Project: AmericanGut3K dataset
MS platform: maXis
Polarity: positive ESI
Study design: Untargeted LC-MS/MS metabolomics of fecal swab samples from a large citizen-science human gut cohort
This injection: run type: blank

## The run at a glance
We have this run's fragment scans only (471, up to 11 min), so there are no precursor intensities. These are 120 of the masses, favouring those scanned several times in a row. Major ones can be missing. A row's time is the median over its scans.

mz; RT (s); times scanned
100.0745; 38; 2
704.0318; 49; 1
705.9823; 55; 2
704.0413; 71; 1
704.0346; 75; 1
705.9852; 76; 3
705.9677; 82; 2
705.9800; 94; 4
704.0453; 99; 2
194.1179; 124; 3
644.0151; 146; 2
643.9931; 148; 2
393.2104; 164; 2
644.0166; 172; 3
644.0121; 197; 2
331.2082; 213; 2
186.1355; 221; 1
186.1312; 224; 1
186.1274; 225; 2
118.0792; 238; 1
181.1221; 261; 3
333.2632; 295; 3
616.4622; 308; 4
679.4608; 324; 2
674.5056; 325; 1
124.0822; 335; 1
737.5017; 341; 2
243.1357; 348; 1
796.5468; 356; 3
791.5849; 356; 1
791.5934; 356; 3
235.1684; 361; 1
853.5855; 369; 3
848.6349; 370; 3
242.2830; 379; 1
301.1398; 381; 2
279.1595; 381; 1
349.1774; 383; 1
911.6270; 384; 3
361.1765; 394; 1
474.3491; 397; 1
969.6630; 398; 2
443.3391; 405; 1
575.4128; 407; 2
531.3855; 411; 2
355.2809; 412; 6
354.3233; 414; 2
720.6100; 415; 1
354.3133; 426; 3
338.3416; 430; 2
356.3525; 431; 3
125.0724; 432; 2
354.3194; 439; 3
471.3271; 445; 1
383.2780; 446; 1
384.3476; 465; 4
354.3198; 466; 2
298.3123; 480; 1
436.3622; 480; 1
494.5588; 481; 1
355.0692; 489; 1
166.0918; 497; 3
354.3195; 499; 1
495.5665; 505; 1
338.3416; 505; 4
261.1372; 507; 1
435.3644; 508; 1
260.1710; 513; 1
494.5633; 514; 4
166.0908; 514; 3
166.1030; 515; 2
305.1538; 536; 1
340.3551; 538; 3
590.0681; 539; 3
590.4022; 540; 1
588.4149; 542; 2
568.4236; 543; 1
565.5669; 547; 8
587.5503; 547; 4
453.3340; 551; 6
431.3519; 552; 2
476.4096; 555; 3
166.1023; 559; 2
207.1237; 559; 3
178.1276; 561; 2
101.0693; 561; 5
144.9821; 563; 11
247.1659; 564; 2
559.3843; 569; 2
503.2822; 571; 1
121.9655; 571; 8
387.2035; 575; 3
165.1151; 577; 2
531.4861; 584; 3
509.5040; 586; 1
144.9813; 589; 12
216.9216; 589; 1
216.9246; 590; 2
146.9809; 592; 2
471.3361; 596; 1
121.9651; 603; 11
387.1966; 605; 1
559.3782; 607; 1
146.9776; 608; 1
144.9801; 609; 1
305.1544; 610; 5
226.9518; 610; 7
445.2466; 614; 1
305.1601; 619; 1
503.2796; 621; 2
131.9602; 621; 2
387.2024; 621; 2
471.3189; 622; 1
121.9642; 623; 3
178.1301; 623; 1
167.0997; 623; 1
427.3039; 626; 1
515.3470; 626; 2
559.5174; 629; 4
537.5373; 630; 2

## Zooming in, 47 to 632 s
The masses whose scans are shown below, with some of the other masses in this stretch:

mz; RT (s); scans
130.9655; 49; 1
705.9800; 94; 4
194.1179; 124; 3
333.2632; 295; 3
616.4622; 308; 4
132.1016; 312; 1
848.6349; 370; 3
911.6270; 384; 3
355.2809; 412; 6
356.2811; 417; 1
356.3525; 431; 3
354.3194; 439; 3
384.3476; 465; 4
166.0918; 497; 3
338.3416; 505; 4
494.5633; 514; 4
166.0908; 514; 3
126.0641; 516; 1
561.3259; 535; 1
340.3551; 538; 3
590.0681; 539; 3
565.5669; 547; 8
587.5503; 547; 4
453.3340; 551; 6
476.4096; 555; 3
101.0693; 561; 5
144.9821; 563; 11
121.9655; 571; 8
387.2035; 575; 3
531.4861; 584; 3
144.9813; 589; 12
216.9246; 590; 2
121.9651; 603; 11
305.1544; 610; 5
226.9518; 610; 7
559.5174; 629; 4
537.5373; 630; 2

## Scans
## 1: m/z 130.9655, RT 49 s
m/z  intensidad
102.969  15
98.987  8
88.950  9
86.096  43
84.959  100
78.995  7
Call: Likely inorganic or metal-containing ion. Confidence 0.80.

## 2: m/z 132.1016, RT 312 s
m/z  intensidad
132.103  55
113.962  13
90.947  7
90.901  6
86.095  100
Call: Ion formula probably C6H14NO2+. A better scan would help confirm this.

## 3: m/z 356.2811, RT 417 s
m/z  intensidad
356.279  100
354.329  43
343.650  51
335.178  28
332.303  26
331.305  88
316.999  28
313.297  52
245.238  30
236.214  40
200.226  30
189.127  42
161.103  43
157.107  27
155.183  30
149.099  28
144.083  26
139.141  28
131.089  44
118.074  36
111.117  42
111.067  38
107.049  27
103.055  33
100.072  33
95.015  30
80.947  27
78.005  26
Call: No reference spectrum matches. No confident formula. Low-mass fragments fit 111.117 C8H15+, 107.049 C7H7O+.

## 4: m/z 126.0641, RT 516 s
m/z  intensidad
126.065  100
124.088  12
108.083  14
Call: Ion formula probably C5H8N3O+.

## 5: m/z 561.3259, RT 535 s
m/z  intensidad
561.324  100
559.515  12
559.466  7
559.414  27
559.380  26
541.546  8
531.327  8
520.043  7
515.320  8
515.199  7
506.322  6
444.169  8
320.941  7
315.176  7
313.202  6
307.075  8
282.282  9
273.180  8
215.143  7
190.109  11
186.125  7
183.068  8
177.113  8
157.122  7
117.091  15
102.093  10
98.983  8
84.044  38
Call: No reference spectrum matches. No confident formula. Mass differences fit CH2O2 to 515.320. Low-mass fragments fit 117.091 C6H13O2+, 84.044 C4H6NO+. Commonly read as 84.044 (glutamate or glutamine fragment), though other structures fit.

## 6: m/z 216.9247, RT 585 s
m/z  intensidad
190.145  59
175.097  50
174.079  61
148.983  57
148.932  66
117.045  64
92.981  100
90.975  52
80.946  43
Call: Reads as salt cluster ion (C2O2ClF3Na3+). A better scan would help confirm this. Confidence 0.89.

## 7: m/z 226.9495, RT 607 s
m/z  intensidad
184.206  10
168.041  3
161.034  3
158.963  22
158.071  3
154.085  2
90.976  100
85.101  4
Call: Likely salt cluster ion. A better scan would help confirm this. Confidence 0.78.

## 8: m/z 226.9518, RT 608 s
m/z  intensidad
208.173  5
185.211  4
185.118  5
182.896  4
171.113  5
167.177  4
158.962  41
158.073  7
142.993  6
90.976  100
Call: Likely salt cluster ion. Confidence 0.97.

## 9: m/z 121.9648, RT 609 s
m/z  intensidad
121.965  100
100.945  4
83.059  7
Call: Likely inorganic or metal-containing ion. A better scan would help confirm this. Confidence 0.64.

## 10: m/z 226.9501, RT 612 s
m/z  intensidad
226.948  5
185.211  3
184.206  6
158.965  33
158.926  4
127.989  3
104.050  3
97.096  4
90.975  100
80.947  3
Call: Likely salt cluster ion. A better scan would help confirm this. Confidence 0.92.

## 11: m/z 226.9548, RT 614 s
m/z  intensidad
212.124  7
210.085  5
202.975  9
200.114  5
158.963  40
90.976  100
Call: Likely inorganic or metal-containing ion. A better scan would help confirm this. Confidence 0.69.

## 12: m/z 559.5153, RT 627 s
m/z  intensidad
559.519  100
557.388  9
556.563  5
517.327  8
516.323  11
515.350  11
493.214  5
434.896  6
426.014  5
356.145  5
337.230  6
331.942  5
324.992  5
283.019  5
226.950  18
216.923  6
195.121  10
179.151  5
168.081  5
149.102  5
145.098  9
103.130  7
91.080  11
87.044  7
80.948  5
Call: Ion formula probably C34H68N2NaO2+. Another ion of the same compound would help confirm this.

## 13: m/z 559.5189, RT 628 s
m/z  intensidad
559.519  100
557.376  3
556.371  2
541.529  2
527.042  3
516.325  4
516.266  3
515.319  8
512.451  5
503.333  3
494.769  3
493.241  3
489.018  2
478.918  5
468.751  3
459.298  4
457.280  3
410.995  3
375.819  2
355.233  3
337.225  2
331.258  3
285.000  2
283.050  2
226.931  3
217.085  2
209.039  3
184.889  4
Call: Ion formula probably C34H68N2NaO2+. Another ion of the same compound would help confirm this.

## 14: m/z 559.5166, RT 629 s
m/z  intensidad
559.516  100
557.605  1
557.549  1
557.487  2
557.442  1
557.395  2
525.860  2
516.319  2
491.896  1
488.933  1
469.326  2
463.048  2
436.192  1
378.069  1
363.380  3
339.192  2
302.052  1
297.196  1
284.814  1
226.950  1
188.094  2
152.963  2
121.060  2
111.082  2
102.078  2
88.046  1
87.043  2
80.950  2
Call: Ion formula probably C34H68N2NaO2+. Another ion of the same compound would help confirm this.

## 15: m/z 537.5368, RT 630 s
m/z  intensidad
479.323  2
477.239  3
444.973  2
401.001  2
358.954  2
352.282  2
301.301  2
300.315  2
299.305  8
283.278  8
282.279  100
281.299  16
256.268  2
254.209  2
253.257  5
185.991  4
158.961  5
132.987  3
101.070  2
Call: [M+H]+ of C34H68N2O2; a weak lead is N-[2-(hexadecanoylamino)ethyl]hexadecanamide, CCCCCCCCCCCCCCCC(=O)NCCNC(=O)CCCCCCCCCCCCCCC or something close to it. A better scan would help confirm this. Confidence 0.51.
Peaks: 282.279: C18H36NO+; 299.305: C18H39N2O+

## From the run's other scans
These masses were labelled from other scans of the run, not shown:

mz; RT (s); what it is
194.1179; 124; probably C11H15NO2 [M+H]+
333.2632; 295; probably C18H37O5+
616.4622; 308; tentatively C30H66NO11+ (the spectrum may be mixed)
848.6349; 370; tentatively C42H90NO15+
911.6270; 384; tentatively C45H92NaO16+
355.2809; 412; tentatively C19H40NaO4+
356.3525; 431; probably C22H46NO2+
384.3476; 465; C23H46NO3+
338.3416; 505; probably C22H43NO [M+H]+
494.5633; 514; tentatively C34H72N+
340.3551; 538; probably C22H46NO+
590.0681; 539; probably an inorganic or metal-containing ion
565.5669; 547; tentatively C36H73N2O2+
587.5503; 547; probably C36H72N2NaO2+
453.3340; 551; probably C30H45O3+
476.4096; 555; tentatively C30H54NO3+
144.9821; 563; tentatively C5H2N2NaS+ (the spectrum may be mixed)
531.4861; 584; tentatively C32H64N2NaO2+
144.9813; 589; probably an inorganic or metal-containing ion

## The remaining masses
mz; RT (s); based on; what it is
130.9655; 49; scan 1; probably an inorganic or metal-containing ion
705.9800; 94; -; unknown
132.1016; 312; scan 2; tentatively C6H14NO2+
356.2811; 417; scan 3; unknown
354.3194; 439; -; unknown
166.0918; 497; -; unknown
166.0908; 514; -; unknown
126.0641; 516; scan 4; tentatively C5H8N3O+
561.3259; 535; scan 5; unknown
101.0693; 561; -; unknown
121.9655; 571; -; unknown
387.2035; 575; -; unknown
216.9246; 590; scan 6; probably a salt cluster ion
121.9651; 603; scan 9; probably an inorganic or metal-containing ion
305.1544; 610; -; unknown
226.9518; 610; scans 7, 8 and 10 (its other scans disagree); probably a salt cluster ion
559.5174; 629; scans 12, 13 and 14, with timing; probably [M+Na]+ of the molecule that gives 537.5373 (tentatively N-[2-(hexadecanoylamino)ethyl]hexadecanamide or an isomer), usually a lab contaminant
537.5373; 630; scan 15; tentatively N-[2-(hexadecanoylamino)ethyl]hexadecanamide or an isomer, C34H68N2O2 [M+H]+, usually a lab contaminant

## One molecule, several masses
- At 630 s, 2 masses probably come from one molecule, tentatively N-[2-(hexadecanoylamino)ethyl]hexadecanamide or an isomer (C34H68N2O2), usually a lab contaminant: 537.5373 [M+H]+ and 559.5174 [M+Na]+.